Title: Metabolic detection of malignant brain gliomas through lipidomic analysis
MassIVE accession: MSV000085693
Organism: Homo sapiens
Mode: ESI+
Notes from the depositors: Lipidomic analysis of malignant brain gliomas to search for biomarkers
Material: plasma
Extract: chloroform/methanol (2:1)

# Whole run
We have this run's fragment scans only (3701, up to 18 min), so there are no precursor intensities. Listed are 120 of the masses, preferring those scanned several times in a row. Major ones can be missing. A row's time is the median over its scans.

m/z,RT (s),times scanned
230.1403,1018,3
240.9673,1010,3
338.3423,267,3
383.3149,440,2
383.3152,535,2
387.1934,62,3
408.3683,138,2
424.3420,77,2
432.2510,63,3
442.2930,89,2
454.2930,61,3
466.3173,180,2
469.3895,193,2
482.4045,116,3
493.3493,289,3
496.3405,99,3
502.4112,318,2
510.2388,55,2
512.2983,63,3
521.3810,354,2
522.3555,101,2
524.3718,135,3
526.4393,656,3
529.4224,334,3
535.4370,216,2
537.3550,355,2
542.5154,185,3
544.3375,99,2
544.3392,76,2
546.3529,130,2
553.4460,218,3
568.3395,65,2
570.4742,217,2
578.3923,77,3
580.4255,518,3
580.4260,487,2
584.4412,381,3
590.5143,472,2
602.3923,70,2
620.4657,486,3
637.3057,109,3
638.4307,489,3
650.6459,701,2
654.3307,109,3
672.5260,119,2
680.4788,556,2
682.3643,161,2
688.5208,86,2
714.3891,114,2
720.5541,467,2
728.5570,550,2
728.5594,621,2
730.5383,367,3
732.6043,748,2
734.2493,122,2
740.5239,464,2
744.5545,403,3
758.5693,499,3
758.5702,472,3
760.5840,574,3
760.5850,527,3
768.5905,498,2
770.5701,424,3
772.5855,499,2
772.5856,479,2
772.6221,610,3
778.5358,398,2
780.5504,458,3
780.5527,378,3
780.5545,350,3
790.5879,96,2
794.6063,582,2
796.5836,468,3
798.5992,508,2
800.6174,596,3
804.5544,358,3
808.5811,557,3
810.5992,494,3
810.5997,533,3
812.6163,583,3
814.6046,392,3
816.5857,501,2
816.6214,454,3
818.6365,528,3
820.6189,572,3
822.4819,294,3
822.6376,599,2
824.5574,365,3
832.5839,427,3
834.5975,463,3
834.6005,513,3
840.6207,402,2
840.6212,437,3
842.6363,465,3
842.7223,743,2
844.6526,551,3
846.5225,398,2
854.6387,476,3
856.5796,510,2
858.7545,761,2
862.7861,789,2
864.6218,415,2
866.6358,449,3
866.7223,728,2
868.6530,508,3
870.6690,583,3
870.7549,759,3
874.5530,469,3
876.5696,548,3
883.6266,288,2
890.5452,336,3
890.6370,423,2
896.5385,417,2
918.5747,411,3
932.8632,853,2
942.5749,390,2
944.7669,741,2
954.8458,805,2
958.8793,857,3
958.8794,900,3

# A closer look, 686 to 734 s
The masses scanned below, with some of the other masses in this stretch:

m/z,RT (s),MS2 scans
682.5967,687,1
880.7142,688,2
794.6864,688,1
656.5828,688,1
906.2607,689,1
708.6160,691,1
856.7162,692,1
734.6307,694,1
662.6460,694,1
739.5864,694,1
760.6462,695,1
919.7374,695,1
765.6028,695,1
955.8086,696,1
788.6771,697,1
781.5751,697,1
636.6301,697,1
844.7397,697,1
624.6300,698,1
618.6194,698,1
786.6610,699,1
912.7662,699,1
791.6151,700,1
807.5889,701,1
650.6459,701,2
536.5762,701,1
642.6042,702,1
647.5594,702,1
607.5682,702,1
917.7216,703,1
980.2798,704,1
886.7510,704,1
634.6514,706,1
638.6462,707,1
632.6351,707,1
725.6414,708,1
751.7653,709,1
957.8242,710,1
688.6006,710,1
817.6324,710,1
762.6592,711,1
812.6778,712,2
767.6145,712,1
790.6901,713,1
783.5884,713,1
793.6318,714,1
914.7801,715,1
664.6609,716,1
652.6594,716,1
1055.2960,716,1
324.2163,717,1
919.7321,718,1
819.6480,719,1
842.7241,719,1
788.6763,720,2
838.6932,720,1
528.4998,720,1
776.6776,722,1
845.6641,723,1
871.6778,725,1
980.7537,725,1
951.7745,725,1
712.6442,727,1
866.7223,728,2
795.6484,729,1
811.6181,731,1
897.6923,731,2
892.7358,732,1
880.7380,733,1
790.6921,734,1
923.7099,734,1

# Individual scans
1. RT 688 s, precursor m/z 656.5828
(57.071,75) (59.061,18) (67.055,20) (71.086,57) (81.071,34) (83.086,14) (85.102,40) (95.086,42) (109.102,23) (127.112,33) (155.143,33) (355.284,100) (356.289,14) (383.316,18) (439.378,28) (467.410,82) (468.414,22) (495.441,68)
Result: Level 3: TG 36:0 | C39H74O6 | [M+NH4]+.
Peak assignments:
495.441 = C31H59O4+
467.410 = C29H55O4+
439.378 = C27H51O4+
383.316 = C23H43O4+
355.284 = C21H39O4+
155.143 = C10H19O+
127.112 = C8H15O+
109.102 = C8H13+
95.086 = C7H11+
85.102 = C6H13+
83.086 = C6H11+
81.071 = C6H9+
71.086 = C5H11+
67.055 = C5H7+
57.071 = C4H9+

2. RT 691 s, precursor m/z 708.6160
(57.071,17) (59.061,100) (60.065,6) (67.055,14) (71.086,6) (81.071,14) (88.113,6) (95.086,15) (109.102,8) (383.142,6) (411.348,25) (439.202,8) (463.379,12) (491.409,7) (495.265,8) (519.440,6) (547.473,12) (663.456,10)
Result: Lipid: TG 40:2 (C43H78O6, [M+NH4]+).
Peak assignments:
547.473 = C35H63O4+
519.440 = C33H59O4+
491.409 = C31H55O4+
463.379 = C29H51O4+
411.348 = C25H47O4+
109.102 = C8H13+
95.086 = C7H11+
88.113 = C5H14N+
81.071 = C6H9+
71.086 = C5H11+
67.055 = C5H7+
57.071 = C4H9+

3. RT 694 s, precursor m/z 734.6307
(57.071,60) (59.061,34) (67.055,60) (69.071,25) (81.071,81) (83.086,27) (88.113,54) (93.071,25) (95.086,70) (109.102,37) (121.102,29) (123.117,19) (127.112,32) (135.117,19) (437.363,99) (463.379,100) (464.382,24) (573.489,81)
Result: The ion is C45H84NO6+. Estimated probability 0.99. Class: Glycerolipids.
Peak assignments:
573.489 = C37H65O4+
463.379 = C29H51O4+
437.363 = C27H49O4+
135.117 = C10H15+
127.112 = C8H15O+
123.117 = C9H15+
121.102 = C9H13+
109.102 = C8H13+
95.086 = C7H11+
93.071 = C7H9+
83.086 = C6H11+
81.071 = C6H9+
69.071 = C5H9+
67.055 = C5H7+
57.071 = C4H9+

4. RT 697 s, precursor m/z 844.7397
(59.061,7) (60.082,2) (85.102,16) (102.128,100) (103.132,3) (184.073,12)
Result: Best ion formula, uncertain: C53H98NO6+. Estimated probability 0.72.
Peak assignments:
102.128 = C6H16N+
85.102 = C6H13+

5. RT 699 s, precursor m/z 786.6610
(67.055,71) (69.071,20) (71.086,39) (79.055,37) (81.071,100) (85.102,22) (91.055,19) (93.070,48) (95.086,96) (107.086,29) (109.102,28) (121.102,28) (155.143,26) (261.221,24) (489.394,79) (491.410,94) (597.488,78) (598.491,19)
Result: triacylglycerol; TG 46:5; C49H84O6; [M+NH4]+.
Peak assignments:
597.488 = C39H65O4+
491.410 = C31H55O4+
489.394 = C31H53O4+
261.221 = C18H29O+
155.143 = C10H19O+
121.102 = C9H13+
109.102 = C8H13+
107.086 = C8H11+
95.086 = C7H11+
93.070 = C7H9+
91.055 = C7H7+
85.102 = C6H13+
81.071 = C6H9+
79.055 = C6H7+
71.086 = C5H11+
69.071 = C5H9+
67.055 = C5H7+

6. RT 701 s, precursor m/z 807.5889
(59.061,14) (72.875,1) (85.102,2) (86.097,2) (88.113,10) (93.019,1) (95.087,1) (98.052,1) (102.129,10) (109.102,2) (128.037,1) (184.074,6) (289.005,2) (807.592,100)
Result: Comes out with scan 5, and the two masses fit one molecule, C49H84O6, as [M+NH4]+ there and [M+K]+ here. Going by this scan only: Fragments with one fitting formula: 109.102 C8H13+, 102.129 C6H16N+, 95.087 C7H11+, 88.113 C5H14N+, 86.097 C5H12N+, 85.102 C6H13+, 59.061 C2H7N2+. Formula: undetermined. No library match.

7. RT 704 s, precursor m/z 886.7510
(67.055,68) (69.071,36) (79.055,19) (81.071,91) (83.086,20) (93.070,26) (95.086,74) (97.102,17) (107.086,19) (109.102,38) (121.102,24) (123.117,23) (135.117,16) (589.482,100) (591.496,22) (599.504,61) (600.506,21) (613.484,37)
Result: Best ion formula, uncertain: C55H100NO7+.
Peak assignments:
613.484 = C39H65O5+
599.504 = C39H67O4+
589.482 = C37H65O5+
135.117 = C10H15+
123.117 = C9H15+
121.102 = C9H13+
109.102 = C8H13+
107.086 = C8H11+
97.102 = C7H13+
95.086 = C7H11+
93.070 = C7H9+
83.086 = C6H11+
81.071 = C6H9+
79.055 = C6H7+
69.071 = C5H9+
67.055 = C5H7+

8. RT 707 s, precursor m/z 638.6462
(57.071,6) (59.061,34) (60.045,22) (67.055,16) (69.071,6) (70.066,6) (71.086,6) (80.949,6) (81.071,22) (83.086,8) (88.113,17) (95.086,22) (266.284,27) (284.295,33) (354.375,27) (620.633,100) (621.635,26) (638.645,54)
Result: A weak lead: Cer 41:0;O2, C41H83NO3, [M+H]+. Estimated probability 0.61.
Peak assignments:
638.645 = precursor
620.633 = C41H82NO2+
354.375 = C23H48NO+
284.295 = C18H38NO+
266.284 = C18H36N+
95.086 = C7H11+
88.113 = C5H14N+
83.086 = C6H11+
81.071 = C6H9+
71.086 = C5H11+
70.066 = C4H8N+
69.071 = C5H9+
67.055 = C5H7+
60.045 = C2H6NO+
57.071 = C4H9+

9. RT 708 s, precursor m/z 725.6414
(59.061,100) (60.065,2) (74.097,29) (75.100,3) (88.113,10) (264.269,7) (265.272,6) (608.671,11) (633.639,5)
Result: Fragments with one fitting formula: 88.113 C5H14N+, 74.097 C4H12N+, 59.061 C2H7N2+. Formula: undetermined. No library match.

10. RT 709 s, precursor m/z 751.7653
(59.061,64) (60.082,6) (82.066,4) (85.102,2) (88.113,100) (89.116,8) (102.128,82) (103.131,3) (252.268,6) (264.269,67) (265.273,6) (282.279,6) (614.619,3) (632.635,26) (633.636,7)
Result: Ion C48H99N2O3+, likely [M+NH4]+ of C48H95NO3; structure open. This scan alone may not settle the call. Estimated probability 0.73.
Peak assignments:
282.279 = C18H36NO+
264.269 = C18H34N+
252.268 = C17H34N+
102.128 = C6H16N+
88.113 = C5H14N+
82.066 = C5H8N+
60.082 = C3H10N+
59.061 = C2H7N2+

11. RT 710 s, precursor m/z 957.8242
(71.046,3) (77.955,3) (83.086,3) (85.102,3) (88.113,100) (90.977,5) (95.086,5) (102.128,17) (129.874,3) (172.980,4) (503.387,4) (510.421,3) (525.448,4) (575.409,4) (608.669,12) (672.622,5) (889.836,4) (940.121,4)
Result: Best ion formula, uncertain: C59H109N2O7+. This ion alone may not settle the call. Estimated probability 0.69.
Peak assignments:
608.669 = C41H86NO+
102.128 = C6H16N+
95.086 = C7H11+
88.113 = C5H14N+

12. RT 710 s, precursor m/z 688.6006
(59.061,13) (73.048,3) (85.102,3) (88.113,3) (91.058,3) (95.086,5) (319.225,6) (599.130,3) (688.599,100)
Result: Best ion formula, uncertain: C42H83KNO3+. This ion alone may not settle the call.

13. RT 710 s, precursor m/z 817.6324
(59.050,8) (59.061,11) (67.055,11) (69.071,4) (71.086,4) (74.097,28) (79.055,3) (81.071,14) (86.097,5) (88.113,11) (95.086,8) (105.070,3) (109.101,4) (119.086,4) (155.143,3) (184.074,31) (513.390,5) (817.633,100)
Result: Fragments with one fitting formula: 119.086 C9H11+, 109.101 C8H13+, 105.070 C8H9+, 95.086 C7H11+, 88.113 C5H14N+, 86.097 C5H12N+, 81.071 C6H9+, 79.055 C6H7+, 74.097 C4H12N+, 71.086 C5H11+, 69.071 C5H9+, 67.055 C5H7+, 59.061 C2H7N2+, 59.050 C3H7O+. Formula: undetermined. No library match.

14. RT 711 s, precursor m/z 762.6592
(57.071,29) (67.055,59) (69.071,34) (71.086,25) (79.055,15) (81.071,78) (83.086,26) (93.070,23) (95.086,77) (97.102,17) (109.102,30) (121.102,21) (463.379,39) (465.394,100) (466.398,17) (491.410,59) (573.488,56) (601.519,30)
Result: triacylglycerol; TG 44:3; C47H84O6; [M+NH4]+. Sum composition; the individual chains are not resolved.
Peak assignments:
601.519 = C39H69O4+
573.488 = C37H65O4+
491.410 = C31H55O4+
465.394 = C29H53O4+
463.379 = C29H51O4+
121.102 = C9H13+
109.102 = C8H13+
97.102 = C7H13+
95.086 = C7H11+
93.070 = C7H9+
83.086 = C6H11+
81.071 = C6H9+
79.055 = C6H7+
71.086 = C5H11+
69.071 = C5H9+
67.055 = C5H7+
57.071 = C4H9+

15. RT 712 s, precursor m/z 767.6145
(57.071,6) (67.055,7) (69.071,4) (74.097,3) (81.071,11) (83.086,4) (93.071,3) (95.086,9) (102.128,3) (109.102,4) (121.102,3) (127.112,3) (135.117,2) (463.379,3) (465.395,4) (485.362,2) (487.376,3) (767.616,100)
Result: Elutes with scan 14, and together they fit one molecule, C47H84O6, as [M+NH4]+ there and [M+Na]+ here. That would make the ion C47H84NaO6+.
Peak assignments:
767.616 = precursor
487.376 = C29H52NaO4+
135.117 = C10H15+
127.112 = C8H15O+
121.102 = C9H13+
109.102 = C8H13+
95.086 = C7H11+
93.071 = C7H9+
83.086 = C6H11+
81.071 = C6H9+
69.071 = C5H9+
67.055 = C5H7+
57.071 = C4H9+

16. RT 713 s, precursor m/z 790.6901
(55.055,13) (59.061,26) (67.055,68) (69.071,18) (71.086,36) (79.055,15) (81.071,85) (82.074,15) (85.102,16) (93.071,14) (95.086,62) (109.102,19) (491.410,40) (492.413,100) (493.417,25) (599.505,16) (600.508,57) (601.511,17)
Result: Fragments with one fitting formula: 109.102 C8H13+, 95.086 C7H11+, 93.071 C7H9+, 85.102 C6H13+, 81.071 C6H9+, 79.055 C6H7+, 71.086 C5H11+, 69.071 C5H9+, 67.055 C5H7+, 59.061 C2H7N2+, 55.055 C4H7+. Formula: undetermined. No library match.

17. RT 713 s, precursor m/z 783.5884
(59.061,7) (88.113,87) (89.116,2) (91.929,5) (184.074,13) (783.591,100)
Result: Comes out with scan 14, and the two masses fit one molecule, C47H84O6, as [M+NH4]+ there and [M+K]+ here. The ion is then C47H84KO6+.

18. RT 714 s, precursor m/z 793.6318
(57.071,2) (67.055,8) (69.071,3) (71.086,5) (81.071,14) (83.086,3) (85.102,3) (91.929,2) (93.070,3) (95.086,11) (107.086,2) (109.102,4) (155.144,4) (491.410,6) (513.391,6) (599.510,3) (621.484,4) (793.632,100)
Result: Ion C49H86NaO6+, likely [M+Na]+ of C49H86O6; structure open. Estimated probability 0.85.
Peak assignments:
793.632 = precursor
621.484 = C39H66NaO4+
599.510 = C39H67O4+
513.391 = C31H54NaO4+
155.144 = C10H19O+
109.102 = C8H13+
107.086 = C8H11+
95.086 = C7H11+
93.070 = C7H9+
85.102 = C6H13+
83.086 = C6H11+
81.071 = C6H9+
71.086 = C5H11+
69.071 = C5H9+
67.055 = C5H7+
57.071 = C4H9+

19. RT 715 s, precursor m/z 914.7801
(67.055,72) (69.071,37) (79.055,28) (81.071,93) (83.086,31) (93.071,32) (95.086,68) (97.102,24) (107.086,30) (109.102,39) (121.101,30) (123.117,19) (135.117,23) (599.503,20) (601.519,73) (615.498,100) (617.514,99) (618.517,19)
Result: Best ion formula, uncertain: C57H104NO7+.
Peak assignments:
617.514 = C39H69O5+
615.498 = C39H67O5+
601.519 = C39H69O4+
599.503 = C39H67O4+
135.117 = C10H15+
123.117 = C9H15+
121.101 = C9H13+
109.102 = C8H13+
107.086 = C8H11+
97.102 = C7H13+
95.086 = C7H11+
93.071 = C7H9+
83.086 = C6H11+
81.071 = C6H9+
79.055 = C6H7+
69.071 = C5H9+
67.055 = C5H7+

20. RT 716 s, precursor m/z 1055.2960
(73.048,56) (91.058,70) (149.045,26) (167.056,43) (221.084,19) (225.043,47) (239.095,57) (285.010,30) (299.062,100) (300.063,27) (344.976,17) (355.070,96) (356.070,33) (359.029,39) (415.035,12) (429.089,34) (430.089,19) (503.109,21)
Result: Reads as siloxane background ion. Estimated probability 0.95.

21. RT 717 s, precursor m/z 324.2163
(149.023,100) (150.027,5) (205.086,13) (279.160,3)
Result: [M+NH4]+ of C18H26O4; a weak lead is 2-O-(3-methylbutyl) 1-O-pentyl benzene-1,2-dicarboxylate, CCCCCOC(=O)c1ccccc1C(=O)OCCC(C)C or something close to it. Estimated probability 0.51. Class: Benzene and substituted derivatives.
Peak assignments:
149.023 = C8H5O3+

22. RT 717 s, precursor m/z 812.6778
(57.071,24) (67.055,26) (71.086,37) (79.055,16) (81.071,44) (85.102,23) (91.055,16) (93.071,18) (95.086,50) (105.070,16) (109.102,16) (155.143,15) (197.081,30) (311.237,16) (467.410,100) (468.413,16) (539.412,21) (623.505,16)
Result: Level 3: TG 48:6 | C51H86O6 | [M+NH4]+.
Peak assignments:
623.505 = C41H67O4+
539.412 = C35H55O4+
467.410 = C29H55O4+
311.237 = C22H31O+
197.081 = C10H13O4+
155.143 = C10H19O+
109.102 = C8H13+
105.070 = C8H9+
95.086 = C7H11+
93.071 = C7H9+
91.055 = C7H7+
85.102 = C6H13+
81.071 = C6H9+
79.055 = C6H7+
71.086 = C5H11+
67.055 = C5H7+
57.071 = C4H9+

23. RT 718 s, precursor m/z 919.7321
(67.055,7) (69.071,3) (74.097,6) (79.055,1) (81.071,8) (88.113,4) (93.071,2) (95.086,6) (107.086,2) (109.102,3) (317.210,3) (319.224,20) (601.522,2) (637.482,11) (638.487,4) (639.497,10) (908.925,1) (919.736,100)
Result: Best ion formula, uncertain: C57H100NaO7+. Estimated probability 0.76.
Peak assignments:
919.736 = precursor
319.224 = C18H32NaO3+
317.210 = C18H30NaO3+
109.102 = C8H13+
107.086 = C8H11+
95.086 = C7H11+
93.071 = C7H9+
81.071 = C6H9+
79.055 = C6H7+
69.071 = C5H9+
67.055 = C5H7+

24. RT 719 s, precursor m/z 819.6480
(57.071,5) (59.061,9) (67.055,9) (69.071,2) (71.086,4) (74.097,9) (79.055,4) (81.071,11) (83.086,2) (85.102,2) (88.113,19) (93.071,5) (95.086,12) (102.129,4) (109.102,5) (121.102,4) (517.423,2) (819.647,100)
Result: The ion is C51H88NaO6+. Estimated probability 0.94. Class: Glycerolipids. This ion alone may not settle the call.
Peak assignments:
819.647 = precursor
517.423 = C31H58NaO4+
121.102 = C9H13+
109.102 = C8H13+
95.086 = C7H11+
93.071 = C7H9+
85.102 = C6H13+
83.086 = C6H11+
81.071 = C6H9+
79.055 = C6H7+
71.086 = C5H11+
69.071 = C5H9+
67.055 = C5H7+
57.071 = C4H9+

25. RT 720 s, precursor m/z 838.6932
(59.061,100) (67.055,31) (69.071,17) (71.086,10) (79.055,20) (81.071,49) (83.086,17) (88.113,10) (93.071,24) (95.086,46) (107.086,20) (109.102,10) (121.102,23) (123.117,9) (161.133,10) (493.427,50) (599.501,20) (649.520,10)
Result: Lipid: TG 50:7 (C53H88O6, [M+NH4]+). Only the total of carbons and double bonds is known.
Peak assignments:
649.520 = C43H69O4+
493.427 = C31H57O4+
161.133 = C12H17+
123.117 = C9H15+
121.102 = C9H13+
109.102 = C8H13+
107.086 = C8H11+
95.086 = C7H11+
93.071 = C7H9+
88.113 = C5H14N+
83.086 = C6H11+
81.071 = C6H9+
79.055 = C6H7+
71.086 = C5H11+
69.071 = C5H9+
67.055 = C5H7+

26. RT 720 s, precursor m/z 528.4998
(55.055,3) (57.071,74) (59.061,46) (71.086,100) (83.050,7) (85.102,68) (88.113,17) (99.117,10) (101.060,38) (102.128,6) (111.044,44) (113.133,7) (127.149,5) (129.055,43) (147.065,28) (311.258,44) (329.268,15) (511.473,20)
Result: Ion C32H66NO4+, likely [M+NH4]+ of C32H62O4; structure open. Estimated probability 0.89. Class: Fatty Acyls.
Peak assignments:
511.473 = C32H63O4+
147.065 = C6H11O4+
129.055 = C6H9O3+
127.149 = C9H19+
113.133 = C8H17+
111.044 = C6H7O2+
101.060 = C5H9O2+
99.117 = C7H15+
85.102 = C6H13+
83.050 = C5H7O+
71.086 = C5H11+
57.071 = C4H9+
Structure candidates for C32H62O4 [M+NH4]+, most likely first:
0.16 bis(11-methyldodecyl) hexanedioate, CC(C)CCCCCCCCCCOC(=O)CCCCC(=O)OCCCCCCCCCCC(C)C
0.12 ditridecyl hexanedioate, CCCCCCCCCCCCCOC(=O)CCCCC(=O)OCCCCCCCCCCCCC
0.72 something else

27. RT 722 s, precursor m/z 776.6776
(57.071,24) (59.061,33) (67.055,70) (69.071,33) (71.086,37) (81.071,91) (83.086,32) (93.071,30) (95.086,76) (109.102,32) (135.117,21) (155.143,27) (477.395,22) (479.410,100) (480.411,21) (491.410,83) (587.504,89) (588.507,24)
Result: Level 3: TG 45:3 | C48H86O6 | [M+NH4]+.
Peak assignments:
587.504 = C38H67O4+
491.410 = C31H55O4+
479.410 = C30H55O4+
477.395 = C30H53O4+
155.143 = C10H19O+
135.117 = C10H15+
109.102 = C8H13+
95.086 = C7H11+
93.071 = C7H9+
83.086 = C6H11+
81.071 = C6H9+
71.086 = C5H11+
69.071 = C5H9+
67.055 = C5H7+
57.071 = C4H9+

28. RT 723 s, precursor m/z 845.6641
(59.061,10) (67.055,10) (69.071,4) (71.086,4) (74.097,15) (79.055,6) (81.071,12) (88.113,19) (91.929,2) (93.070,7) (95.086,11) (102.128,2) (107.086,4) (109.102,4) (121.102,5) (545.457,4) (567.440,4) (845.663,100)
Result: The ion is C53H90NaO6+. Estimated probability 0.97. Class: Glycerolipids. This ion alone may not settle the call.
Peak assignments:
845.663 = precursor
121.102 = C9H13+
109.102 = C8H13+
107.086 = C8H11+
95.086 = C7H11+
93.070 = C7H9+
81.071 = C6H9+
79.055 = C6H7+
71.086 = C5H11+
69.071 = C5H9+
67.055 = C5H7+

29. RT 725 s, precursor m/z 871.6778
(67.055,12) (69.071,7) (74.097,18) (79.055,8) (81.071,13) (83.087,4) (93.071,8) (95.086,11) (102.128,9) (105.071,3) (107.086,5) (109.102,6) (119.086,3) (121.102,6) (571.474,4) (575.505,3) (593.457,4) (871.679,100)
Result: The ion is C55H92NaO6+. Estimated probability 0.98. Class: Glycerolipids. This ion alone may not settle the call.
Peak assignments:
871.679 = precursor
121.102 = C9H13+
119.086 = C9H11+
109.102 = C8H13+
107.086 = C8H11+
105.071 = C8H9+
95.086 = C7H11+
93.071 = C7H9+
83.087 = C6H11+
81.071 = C6H9+
79.055 = C6H7+
69.071 = C5H9+
67.055 = C5H7+

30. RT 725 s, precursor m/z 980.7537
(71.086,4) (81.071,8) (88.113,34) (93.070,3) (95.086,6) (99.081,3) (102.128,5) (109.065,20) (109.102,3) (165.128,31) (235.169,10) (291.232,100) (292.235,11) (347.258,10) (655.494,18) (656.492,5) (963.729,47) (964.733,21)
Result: Best ion formula, uncertain: C60H102NO9+. Estimated probability 0.86.
Peak assignments:
963.729 = C60H99O9+
656.492 = C40H66NO6+
655.494 = C41H67O6+
347.258 = C22H35O3+
291.232 = C19H31O2+
235.169 = C15H23O2+
165.128 = C11H17O+
109.065 = C7H9O+
95.086 = C7H11+
81.071 = C6H9+
71.086 = C5H11+

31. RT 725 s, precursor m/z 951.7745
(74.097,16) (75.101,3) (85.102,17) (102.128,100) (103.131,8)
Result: Best ion formula, uncertain: C59H103N2O7+. This ion alone may not settle the call. Estimated probability 0.52.
Peak assignments:
102.128 = C6H16N+
85.102 = C6H13+
74.097 = C4H12N+

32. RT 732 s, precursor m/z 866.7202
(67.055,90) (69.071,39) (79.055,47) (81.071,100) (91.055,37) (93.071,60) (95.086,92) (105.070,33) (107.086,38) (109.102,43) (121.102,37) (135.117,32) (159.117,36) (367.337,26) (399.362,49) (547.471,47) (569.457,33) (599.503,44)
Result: Lipid: TG 52:7 (C55H92O6, [M+NH4]+).
Peak assignments:
599.503 = C39H67O4+
569.457 = C37H61O4+
547.471 = C35H63O4+
399.362 = C28H47O+
367.337 = C27H43+
159.117 = C12H15+
135.117 = C10H15+
121.102 = C9H13+
109.102 = C8H13+
107.086 = C8H11+
105.070 = C8H9+
95.086 = C7H11+
93.071 = C7H9+
91.055 = C7H7+
81.071 = C6H9+
79.055 = C6H7+
69.071 = C5H9+
67.055 = C5H7+

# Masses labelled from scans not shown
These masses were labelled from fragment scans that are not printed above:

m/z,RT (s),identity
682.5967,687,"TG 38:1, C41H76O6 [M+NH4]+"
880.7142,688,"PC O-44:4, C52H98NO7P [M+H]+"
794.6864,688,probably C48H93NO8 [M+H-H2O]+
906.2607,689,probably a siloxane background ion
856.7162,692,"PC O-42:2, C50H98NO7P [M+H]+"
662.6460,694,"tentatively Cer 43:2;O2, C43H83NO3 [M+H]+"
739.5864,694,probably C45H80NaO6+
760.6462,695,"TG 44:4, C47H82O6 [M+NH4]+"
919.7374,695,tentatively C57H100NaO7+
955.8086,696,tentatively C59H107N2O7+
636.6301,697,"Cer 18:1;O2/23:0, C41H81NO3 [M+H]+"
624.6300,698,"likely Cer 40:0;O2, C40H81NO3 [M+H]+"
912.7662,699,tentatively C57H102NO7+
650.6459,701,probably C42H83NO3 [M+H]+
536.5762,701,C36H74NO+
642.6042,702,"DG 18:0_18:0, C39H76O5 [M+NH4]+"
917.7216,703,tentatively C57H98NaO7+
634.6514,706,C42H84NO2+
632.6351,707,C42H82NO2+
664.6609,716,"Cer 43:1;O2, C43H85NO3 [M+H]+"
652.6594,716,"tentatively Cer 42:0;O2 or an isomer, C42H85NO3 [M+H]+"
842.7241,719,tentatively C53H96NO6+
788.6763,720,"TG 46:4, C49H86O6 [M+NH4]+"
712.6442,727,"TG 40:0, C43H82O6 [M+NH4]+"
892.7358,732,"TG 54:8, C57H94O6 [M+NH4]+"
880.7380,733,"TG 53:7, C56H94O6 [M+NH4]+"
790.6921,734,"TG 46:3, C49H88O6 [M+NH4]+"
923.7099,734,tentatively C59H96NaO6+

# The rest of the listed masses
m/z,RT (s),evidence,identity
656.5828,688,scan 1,"TG 36:0, C39H74O6 [M+NH4]+"
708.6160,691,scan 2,"TG 40:2, C43H78O6 [M+NH4]+"
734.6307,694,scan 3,C45H84NO6+
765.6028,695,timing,probably [M+Na]+ of the molecule that gives 760.6462 (TG 44:4)
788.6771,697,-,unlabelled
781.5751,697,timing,probably [M+K]+ of the molecule that gives 760.6462 (TG 44:4)
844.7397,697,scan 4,tentatively C53H98NO6+
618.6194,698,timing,probably [M+H-H2O]+ of the molecule that gives 636.6301 (Cer 18:1;O2/23:0)
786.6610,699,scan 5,"TG 46:5, C49H84O6 [M+NH4]+"
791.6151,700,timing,probably [M+Na]+ of the molecule that gives 786.6610 (TG 46:5)
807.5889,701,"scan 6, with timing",probably [M+K]+ of the molecule that gives 786.6610 (TG 46:5)
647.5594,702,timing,probably [M+Na]+ of the molecule that gives 642.6042 (DG 18:0_18:0)
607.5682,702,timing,probably [M+H-H2O]+ of the molecule that gives 642.6042 (DG 18:0_18:0)
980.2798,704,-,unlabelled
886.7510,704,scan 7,tentatively C55H100NO7+
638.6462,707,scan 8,"tentatively Cer 41:0;O2, C41H83NO3 [M+H]+"
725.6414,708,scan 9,unlabelled
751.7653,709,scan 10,probably C48H95NO3 [M+NH4]+
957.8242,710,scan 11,tentatively C59H109N2O7+
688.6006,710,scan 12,tentatively C42H83KNO3+
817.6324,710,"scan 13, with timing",probably [M+Na]+ of the molecule that gives 812.6778 (TG 48:6)
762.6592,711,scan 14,"TG 44:3, C47H84O6 [M+NH4]+"
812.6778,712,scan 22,"TG 48:6, C51H86O6 [M+NH4]+"
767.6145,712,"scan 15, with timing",probably [M+Na]+ of the molecule that gives 762.6592 (TG 44:3)
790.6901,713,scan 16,unlabelled
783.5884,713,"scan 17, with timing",probably [M+K]+ of the molecule that gives 762.6592 (TG 44:3)
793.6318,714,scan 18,probably C49H86O6 [M+Na]+
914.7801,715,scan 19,tentatively C57H104NO7+
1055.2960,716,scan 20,probably a siloxane background ion
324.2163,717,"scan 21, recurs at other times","tentatively 2-O-(3-methylbutyl) 1-O-pentyl benzene-1,2-dicarboxylate or an isomer, C18H26O4 [M+NH4]+, usually a lab contaminant (perhaps background, or a peak's tail)"
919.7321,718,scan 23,tentatively C57H100NaO7+
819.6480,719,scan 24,probably C51H88NaO6+
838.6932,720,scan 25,"TG 50:7, C53H88O6 [M+NH4]+"
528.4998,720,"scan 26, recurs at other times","probably C32H62O4 [M+NH4]+ (perhaps background, or a peak's tail)"
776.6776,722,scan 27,"TG 45:3, C48H86O6 [M+NH4]+"
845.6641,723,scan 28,probably C53H90NaO6+
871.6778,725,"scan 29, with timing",probably [M+Na]+ of the molecule that gives 866.7223 (TG 52:7)
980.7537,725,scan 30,tentatively C60H102NO9+
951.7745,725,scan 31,tentatively C59H103N2O7+
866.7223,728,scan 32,"TG 52:7, C55H92O6 [M+NH4]+"
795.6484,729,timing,probably [M+Na]+ of the molecule that gives 790.6921 (TG 46:3)
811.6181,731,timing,probably [M+K]+ of the molecule that gives 790.6921 (TG 46:3)
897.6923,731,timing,probably [M+Na]+ of the molecule that gives 892.7358 (TG 54:8)

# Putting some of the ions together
- At 695 s, 3 masses probably come from one molecule, TG 44:4 (C47H82O6): 760.6462 [M+NH4]+, 765.6028 [M+Na]+ and 781.5751 [M+K]+.
- At 697 s, 2 masses probably come from one molecule, Cer 18:1;O2/23:0 (C41H81NO3): 636.6301 [M+H]+ and 618.6194 [M+H-H2O]+.
- At 699 s, 3 masses probably come from one molecule, TG 46:5 (C49H84O6): 786.6610 [M+NH4]+, 791.6151 [M+Na]+ and 807.5889 [M+K]+.
- At 702 s, 3 masses probably come from one molecule, DG 18:0_18:0 (C39H76O5): 642.6042 [M+NH4]+, 647.5594 [M+Na]+ and 607.5682 [M+H-H2O]+.
- At 711 s, 3 masses probably come from one molecule, TG 44:3 (C47H84O6): 762.6592 [M+NH4]+, 767.6145 [M+Na]+ and 783.5884 [M+K]+.
- At 712 s, 2 masses probably come from one molecule, TG 48:6 (C51H86O6): 812.6778 [M+NH4]+ and 817.6324 [M+Na]+.
- At 728 s, 2 masses probably come from one molecule, TG 52:7 (C55H92O6): 866.7223 [M+NH4]+ and 871.6778 [M+Na]+.
- At 732 s, 2 masses probably come from one molecule, TG 54:8 (C57H94O6): 892.7358 [M+NH4]+ and 897.6923 [M+Na]+.
- At 734 s, 3 masses probably come from one molecule, TG 46:3 (C49H88O6): 790.6921 [M+NH4]+, 795.6484 [M+Na]+ and 811.6181 [M+K]+.